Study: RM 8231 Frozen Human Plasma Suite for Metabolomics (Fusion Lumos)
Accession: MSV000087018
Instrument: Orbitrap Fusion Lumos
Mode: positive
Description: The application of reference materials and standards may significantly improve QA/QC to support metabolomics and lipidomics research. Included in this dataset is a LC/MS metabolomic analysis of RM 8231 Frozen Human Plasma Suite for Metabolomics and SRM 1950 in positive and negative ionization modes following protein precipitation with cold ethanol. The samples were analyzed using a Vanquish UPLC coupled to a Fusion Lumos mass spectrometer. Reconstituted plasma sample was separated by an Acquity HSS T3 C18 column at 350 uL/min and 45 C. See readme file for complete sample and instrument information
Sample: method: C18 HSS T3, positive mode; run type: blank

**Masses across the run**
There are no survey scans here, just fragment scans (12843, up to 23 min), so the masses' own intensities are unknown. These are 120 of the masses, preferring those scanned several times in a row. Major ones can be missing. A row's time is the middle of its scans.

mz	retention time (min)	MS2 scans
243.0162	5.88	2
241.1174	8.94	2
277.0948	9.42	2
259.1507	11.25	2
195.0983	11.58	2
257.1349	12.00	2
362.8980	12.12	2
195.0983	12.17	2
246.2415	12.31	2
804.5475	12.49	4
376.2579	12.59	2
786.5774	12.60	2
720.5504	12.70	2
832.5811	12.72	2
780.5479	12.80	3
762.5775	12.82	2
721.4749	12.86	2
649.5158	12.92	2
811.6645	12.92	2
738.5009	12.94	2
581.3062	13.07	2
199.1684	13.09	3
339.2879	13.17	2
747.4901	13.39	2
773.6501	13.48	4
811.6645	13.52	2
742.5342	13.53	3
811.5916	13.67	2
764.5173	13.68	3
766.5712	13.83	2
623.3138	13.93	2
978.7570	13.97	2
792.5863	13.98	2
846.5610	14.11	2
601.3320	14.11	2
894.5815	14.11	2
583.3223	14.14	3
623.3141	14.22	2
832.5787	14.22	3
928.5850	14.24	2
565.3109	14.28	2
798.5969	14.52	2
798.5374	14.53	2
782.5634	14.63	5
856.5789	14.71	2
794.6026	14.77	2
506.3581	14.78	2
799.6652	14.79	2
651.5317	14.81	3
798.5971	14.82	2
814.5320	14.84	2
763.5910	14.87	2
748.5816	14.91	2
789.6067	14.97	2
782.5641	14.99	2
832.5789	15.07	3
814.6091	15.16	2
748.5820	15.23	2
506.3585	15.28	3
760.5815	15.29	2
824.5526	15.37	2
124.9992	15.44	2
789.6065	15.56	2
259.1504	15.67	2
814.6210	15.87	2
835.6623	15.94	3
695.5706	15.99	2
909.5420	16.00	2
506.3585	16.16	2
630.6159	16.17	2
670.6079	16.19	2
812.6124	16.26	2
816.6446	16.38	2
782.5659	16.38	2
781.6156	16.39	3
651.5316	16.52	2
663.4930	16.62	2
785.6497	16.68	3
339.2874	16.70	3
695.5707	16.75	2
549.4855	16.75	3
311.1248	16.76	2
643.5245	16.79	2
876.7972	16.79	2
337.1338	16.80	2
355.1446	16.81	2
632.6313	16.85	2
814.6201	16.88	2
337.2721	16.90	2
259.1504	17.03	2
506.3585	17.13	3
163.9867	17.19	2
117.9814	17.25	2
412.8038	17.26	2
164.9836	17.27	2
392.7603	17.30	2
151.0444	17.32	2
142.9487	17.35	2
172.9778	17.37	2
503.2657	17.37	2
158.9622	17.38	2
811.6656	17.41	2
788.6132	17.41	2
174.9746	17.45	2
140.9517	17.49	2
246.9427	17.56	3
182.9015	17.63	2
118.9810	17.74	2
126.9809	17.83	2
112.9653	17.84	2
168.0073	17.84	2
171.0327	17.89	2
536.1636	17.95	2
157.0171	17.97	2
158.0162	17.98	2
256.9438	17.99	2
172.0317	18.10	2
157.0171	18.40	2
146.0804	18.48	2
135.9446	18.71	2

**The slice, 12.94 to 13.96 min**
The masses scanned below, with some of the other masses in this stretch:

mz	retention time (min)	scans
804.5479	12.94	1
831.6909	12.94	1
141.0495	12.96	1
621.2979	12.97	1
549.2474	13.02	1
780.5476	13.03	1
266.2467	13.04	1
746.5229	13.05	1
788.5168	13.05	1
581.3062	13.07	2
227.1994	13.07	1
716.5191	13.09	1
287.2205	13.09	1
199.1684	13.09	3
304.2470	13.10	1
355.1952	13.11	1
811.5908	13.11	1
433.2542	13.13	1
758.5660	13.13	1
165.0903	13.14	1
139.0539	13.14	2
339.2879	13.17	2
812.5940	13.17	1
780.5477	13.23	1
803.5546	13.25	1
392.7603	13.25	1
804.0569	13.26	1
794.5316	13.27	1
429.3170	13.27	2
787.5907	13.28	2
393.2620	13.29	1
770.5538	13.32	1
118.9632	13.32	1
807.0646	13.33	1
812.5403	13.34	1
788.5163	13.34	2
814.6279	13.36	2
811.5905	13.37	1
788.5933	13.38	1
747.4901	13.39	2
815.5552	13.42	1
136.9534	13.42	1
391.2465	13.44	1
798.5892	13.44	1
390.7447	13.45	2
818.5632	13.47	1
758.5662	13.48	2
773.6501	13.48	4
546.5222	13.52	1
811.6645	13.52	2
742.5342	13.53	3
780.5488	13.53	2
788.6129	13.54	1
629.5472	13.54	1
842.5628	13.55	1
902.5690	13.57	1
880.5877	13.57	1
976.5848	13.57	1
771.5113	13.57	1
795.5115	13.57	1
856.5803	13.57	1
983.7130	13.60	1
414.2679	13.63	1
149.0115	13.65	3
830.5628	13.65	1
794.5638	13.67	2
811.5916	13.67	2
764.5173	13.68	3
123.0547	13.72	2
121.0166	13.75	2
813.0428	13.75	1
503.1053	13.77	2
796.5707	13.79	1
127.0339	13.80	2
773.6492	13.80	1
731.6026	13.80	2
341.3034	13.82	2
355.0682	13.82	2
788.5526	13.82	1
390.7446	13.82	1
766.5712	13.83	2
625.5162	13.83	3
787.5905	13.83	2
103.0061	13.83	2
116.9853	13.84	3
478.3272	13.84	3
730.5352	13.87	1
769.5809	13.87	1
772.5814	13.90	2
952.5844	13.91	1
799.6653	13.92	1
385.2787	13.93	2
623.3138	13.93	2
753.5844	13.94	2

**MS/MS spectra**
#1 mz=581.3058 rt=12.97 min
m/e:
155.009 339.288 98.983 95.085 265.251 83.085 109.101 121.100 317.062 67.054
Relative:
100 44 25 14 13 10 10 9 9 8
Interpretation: Assigned ions: 339.288 C21H39O3+, 155.009 C3H8O5P+, 98.983 H4O4P+, 95.085 C7H11+. Likely formula C27H51O12P ([M+H-H2O]+, ion C27H50O11P+). Confidence 0.98.

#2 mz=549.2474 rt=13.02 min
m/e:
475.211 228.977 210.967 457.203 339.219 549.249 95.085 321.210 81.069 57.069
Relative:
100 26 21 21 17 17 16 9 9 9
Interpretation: Small ions: 95.085 C7H11+, 81.069 C6H9+, 57.069 C4H9+.

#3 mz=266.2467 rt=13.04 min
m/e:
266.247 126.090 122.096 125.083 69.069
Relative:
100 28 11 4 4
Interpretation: Composition C17H32NO+; not identified further. Confidence 0.98.

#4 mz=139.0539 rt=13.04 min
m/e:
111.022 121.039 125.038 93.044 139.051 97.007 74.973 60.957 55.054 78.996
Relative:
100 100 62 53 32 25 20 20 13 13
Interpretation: Neutral losses: C2H4 to 111.022, C3H6 to 97.007.

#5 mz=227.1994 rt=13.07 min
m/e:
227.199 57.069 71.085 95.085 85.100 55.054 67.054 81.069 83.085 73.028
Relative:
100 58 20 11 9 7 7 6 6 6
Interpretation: Peaks explained: 95.085 C7H11+, 85.100 C6H13+, 71.085 C5H11+, 67.054 C5H7+, 57.069 C4H9+, 55.054 C4H7+. Composition C14H27O2+; not identified further. Confidence 1.00. Class: Fatty Acyls.

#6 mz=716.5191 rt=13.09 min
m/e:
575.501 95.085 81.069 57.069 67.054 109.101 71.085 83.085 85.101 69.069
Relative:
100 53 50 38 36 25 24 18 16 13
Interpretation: Fragment formulas: 575.501 C37H67O4+, 95.085 C7H11+, 81.069 C6H9+. Composition C39H75NO8P+; not identified further. Confidence 1.00.

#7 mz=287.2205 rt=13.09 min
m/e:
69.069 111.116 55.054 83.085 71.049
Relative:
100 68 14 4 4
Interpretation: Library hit: 2,2,4-Trimethyl-1,3-pentadienol diisobutyrate; C16H30O4; [M+H]+; C(C)(C)C(OC(=O)C(C)C)C(C)(C)COC(=O)C(C)C.

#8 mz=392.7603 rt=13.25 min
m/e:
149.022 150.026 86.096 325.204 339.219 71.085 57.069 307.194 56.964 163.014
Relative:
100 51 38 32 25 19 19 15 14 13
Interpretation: Small ions: 86.096 C5H12N+, 71.085 C5H11+, 57.069 C4H9+.

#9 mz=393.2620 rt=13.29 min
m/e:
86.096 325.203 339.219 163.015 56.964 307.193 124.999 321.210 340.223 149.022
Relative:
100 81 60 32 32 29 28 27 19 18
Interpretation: Small ions: 86.096 C5H12N+.

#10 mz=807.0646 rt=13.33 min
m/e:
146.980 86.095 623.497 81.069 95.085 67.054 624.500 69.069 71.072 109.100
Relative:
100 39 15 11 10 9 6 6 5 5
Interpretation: Small ions: 95.085 C7H11+, 86.095 C5H12N+, 81.069 C6H9+, 69.069 C5H9+, 67.054 C5H7+.

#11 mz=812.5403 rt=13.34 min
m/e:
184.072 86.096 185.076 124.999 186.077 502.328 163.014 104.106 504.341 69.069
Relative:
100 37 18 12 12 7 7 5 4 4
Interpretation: Fragments: 184.072 C5H15NO4P+, 163.014 C5H8O4P+, 124.999 C2H6O4P+, 86.096 C5H12N+. Likely formula C44H78NO10P ([M+H]+, ion C44H79NO10P+). Confidence 0.70. Class: Glycerophospholipids.

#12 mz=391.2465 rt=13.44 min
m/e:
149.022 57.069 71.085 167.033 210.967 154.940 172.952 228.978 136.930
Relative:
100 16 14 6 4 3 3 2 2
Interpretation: Tentative composition C23H35O5+. The call may need more than this one scan. Confidence 0.54.

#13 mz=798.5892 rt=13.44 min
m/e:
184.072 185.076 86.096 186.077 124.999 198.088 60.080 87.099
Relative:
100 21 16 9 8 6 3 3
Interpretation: Tentative composition C45H83NO8P+.

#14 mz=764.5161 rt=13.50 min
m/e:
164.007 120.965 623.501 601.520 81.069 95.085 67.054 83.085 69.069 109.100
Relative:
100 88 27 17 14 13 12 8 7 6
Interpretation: [M+Na]+ of PE 36:3, C41H76NO8P. Confidence 0.94.

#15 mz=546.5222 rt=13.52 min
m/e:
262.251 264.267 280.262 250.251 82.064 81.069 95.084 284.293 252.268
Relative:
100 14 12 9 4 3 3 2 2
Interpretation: Assigned ions: 264.267 C18H34N+, 262.251 C18H32N+. Likely formula C36H69NO3 ([M+H-H2O]+, ion C36H68NO2+). Confidence 0.96.

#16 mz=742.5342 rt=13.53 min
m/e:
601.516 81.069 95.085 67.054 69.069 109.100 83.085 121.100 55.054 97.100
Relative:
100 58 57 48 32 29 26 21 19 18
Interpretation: PE 36:3, C41H76NO8P, [M+H]+; phosphatidylethanolamine by its class-specific fragments.

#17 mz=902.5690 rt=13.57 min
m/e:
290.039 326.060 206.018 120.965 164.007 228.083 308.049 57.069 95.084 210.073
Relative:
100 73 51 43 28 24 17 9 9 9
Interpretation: Likely formula C45H86NO13P ([M+Na]+, ion C45H86NNaO13P+). This ion alone may not settle the call. Confidence 0.92.

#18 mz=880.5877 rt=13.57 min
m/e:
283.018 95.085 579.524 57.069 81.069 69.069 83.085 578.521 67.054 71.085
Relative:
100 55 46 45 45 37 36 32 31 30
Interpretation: Comes out with scan 17, and together they fit one molecule, C45H86NO13P, as [M+Na]+ there and [M+H]+ here. The ion is then C45H87NO13P+.

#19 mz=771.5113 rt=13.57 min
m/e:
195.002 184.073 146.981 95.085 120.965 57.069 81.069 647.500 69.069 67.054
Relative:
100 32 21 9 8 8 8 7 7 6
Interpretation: Small ions: 95.085 C7H11+, 81.069 C6H9+, 69.069 C5H9+, 67.054 C5H7+, 57.069 C4H9+.

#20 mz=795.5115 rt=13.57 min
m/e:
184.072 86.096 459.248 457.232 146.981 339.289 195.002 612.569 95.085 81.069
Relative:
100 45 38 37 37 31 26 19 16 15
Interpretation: Small ions: 95.085 C7H11+, 86.096 C5H12N+, 81.069 C6H9+.

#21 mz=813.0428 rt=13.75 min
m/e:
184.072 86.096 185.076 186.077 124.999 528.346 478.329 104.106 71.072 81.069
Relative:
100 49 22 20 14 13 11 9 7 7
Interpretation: Small ions: 104.106 C5H14NO+, 86.096 C5H12N+, 81.069 C6H9+.

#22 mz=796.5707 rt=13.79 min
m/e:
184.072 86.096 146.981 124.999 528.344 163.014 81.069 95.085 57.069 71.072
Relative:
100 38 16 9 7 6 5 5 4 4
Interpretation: Tentative composition C43H82NNaO8P+. What was isolated is the M+2 isotope of that ion. Confidence 0.66.

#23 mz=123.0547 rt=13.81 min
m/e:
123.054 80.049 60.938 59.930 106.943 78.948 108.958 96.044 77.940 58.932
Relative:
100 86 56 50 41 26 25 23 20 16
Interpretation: Tentative composition C6H7N2O+. The call may need more than this one scan.

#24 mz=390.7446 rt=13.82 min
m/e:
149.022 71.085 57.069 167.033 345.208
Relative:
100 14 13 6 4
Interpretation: Small ions: 71.085 C5H11+, 57.069 C4H9+.

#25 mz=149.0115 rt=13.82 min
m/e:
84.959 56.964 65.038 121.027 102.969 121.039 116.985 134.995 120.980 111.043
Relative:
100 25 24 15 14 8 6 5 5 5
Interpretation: Probably not a sample metabolite as such: calcium adduct ion, CaC3H9O4+. A better scan would help confirm this. Confidence 0.94.

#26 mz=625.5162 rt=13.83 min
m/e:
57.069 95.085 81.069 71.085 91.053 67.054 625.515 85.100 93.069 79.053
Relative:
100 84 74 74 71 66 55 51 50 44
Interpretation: Likely formula C41H70O5 ([M+H-H2O]+, ion C41H69O4+). Confidence 0.89. Class: Glycerolipids.

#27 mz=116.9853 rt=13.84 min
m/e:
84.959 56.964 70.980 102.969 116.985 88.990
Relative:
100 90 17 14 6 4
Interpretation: Reads as inorganic or metal-containing ion. Confidence 0.80.

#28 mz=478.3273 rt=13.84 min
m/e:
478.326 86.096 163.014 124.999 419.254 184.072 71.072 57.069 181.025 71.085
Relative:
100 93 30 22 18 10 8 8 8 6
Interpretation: Fragments: 163.014 C5H8O4P+, 86.096 C5H12N+. A weak lead: LPC 16:0, C24H50NO7P, [M+H-H2O]+. Confidence 0.56.

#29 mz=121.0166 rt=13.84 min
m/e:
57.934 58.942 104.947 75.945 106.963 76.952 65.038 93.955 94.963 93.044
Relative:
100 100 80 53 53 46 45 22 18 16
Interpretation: Reads as inorganic or metal-containing ion. Confidence 0.80.

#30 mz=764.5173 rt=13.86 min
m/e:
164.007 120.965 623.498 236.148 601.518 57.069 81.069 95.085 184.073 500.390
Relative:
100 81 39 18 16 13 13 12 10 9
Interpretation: Fragment formulas: 236.148 C10H22NO5+, 164.007 C2H8NNaO4P+, 95.085 C7H11+, 81.069 C6H9+, 57.069 C4H9+. Composition C41H76NNaO8P+; not identified further. Confidence 0.97.

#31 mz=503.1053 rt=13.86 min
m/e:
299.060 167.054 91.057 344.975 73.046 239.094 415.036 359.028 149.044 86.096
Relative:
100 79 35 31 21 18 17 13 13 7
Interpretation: Reads as siloxane background ion. Confidence 0.95.

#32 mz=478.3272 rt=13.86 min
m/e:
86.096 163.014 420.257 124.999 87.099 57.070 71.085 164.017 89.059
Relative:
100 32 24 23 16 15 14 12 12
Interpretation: Peaks explained: 163.014 C5H8O4P+, 124.999 C2H6O4P+, 86.096 C5H12N+, 71.085 C5H11+, 57.070 C4H9+. A weak lead: LPC 16:0, C24H50NO7P, [M+H-H2O]+. Confidence 0.53.

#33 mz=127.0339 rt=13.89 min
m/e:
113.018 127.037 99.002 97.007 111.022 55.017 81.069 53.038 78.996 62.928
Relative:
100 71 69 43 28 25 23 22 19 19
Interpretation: Neutral losses: C2H4 to 99.002. Small ions: 53.038 C4H5+.

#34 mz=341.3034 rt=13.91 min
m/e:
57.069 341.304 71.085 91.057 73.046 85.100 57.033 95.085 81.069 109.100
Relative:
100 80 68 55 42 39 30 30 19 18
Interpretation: Likely the lipid MG 18:0 (C21H42O4, [M+H-H2O]+). Confidence 0.83.

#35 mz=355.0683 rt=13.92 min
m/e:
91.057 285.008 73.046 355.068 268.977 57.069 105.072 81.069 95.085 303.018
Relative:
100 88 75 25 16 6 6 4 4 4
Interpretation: Reads as siloxane background ion. Confidence 0.95.

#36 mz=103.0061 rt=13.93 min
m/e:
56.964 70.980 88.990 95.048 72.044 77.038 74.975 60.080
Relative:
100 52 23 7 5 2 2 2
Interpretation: Probably not a sample metabolite as such: calcium adduct ion, CaC2H7O2+. Confidence 0.87.

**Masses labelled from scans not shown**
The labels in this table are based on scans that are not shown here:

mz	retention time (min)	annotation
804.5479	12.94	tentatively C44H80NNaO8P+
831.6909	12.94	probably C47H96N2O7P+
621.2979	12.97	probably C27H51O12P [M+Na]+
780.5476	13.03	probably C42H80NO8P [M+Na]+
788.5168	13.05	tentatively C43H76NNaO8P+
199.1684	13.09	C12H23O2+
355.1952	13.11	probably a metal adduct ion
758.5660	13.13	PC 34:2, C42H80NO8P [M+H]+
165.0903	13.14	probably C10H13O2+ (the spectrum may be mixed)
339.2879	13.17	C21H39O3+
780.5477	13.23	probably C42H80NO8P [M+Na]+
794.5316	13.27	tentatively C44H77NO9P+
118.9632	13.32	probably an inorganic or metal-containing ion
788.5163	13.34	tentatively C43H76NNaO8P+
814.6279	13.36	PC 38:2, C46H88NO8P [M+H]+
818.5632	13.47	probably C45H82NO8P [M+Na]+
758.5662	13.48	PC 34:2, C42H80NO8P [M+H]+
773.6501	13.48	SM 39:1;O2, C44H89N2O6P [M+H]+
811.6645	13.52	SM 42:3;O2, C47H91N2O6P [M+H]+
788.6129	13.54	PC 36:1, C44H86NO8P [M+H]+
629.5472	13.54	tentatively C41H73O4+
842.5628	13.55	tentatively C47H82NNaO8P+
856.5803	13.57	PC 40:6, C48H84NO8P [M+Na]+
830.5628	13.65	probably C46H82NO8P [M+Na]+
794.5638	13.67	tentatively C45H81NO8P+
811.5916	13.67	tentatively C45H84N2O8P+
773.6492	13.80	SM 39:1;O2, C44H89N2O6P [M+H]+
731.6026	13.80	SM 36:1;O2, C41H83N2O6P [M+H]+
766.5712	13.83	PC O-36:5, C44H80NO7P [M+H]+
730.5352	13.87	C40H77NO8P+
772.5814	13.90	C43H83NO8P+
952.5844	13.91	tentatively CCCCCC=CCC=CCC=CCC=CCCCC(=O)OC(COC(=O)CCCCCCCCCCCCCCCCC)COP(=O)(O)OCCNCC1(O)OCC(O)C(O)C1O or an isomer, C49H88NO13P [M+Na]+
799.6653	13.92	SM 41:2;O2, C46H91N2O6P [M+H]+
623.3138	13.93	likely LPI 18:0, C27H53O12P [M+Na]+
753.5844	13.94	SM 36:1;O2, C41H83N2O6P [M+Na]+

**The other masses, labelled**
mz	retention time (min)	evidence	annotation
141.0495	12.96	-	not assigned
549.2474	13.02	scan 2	not assigned
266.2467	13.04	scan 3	C17H32NO+
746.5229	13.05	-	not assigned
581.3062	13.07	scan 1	probably C27H51O12P [M+H-H2O]+
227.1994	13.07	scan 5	C14H27O2+
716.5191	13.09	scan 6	C39H75NO8P+
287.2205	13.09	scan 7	putatively 2,2,4-Trimethyl-1,3-pentadienol diisobutyrate, C16H30O4 [M+H]+, usually a lab contaminant
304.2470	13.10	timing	probably [M+NH4]+ of the molecule that gives 287.2205 (C16H30O4), usually a lab contaminant
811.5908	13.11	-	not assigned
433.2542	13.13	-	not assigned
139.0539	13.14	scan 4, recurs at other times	not assigned (perhaps background, or a peak's tail)
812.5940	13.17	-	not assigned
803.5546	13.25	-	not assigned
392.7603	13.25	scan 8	not assigned
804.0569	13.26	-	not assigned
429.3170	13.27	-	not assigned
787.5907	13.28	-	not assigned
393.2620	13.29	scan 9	not assigned
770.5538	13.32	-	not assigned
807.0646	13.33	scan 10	not assigned
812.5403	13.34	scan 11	probably C44H78NO10P [M+H]+
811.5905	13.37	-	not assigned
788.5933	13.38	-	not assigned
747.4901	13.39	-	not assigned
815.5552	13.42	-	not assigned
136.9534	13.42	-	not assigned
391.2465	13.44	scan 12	tentatively C23H35O5+
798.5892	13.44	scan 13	perhaps an isotope peak of C45H83NO8P+
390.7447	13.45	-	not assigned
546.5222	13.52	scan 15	probably C36H69NO3 [M+H-H2O]+
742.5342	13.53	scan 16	PE 36:3, C41H76NO8P [M+H]+
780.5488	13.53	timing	probably [M+Na]+ of the molecule that gives 758.5662 (PC 34:2)
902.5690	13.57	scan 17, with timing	probably [M+Na]+ of the molecule that gives 880.5877 (C45H86NO13P)
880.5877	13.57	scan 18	probably C45H86NO13P [M+H]+
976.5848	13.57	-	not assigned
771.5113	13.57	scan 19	not assigned
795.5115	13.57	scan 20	not assigned
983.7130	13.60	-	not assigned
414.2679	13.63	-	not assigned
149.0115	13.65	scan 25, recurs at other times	probably a calcium adduct ion (perhaps background, or a peak's tail)
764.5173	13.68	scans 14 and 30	PE 36:3, C41H76NO8P [M+Na]+
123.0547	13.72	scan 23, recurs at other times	tentatively C6H7N2O+ (perhaps background, or a peak's tail)
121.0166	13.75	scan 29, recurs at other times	probably an inorganic or metal-containing ion (perhaps background, or a peak's tail)
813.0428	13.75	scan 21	not assigned
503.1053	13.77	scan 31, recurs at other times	probably a siloxane background ion (perhaps background, or a peak's tail)
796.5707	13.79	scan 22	perhaps an isotope peak of C43H82NNaO8P+
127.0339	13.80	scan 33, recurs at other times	not assigned (perhaps background, or a peak's tail)
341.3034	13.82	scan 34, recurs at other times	likely MG 18:0, C21H42O4 [M+H-H2O]+ (perhaps background, or a peak's tail)
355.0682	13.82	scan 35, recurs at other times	probably a siloxane background ion (perhaps background, or a peak's tail)
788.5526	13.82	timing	probably [M+Na]+ of the molecule that gives 766.5712 (PC O-36:5)
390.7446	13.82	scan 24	not assigned
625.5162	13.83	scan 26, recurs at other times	probably C41H70O5 [M+H-H2O]+ (perhaps background, or a peak's tail)
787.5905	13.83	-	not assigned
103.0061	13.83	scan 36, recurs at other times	probably a calcium adduct ion (perhaps background, or a peak's tail)
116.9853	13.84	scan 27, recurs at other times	probably an inorganic or metal-containing ion (perhaps background, or a peak's tail)
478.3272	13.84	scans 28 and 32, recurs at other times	tentatively LPC 16:0, C24H50NO7P [M+H-H2O]+ (perhaps background, or a peak's tail)
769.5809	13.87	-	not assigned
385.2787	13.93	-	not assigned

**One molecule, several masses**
- At 13.09 min, 2 masses probably come from one molecule, putatively 2,2,4-Trimethyl-1,3-pentadienol diisobutyrate (C16H30O4), usually a lab contaminant: 287.2205 [M+H]+ and 304.2470 [M+NH4]+.
- At 13.48 min, 2 masses probably come from one molecule, PC 34:2 (C42H80NO8P): 758.5662 [M+H]+ and 780.5488 [M+Na]+.
- At 13.57 min, 2 masses probably come from one molecule, C45H86NO13P: 880.5877 [M+H]+ and 902.5690 [M+Na]+.
- At 13.83 min, 2 masses probably come from one molecule, PC O-36:5 (C44H80NO7P): 766.5712 [M+H]+ and 788.5526 [M+Na]+.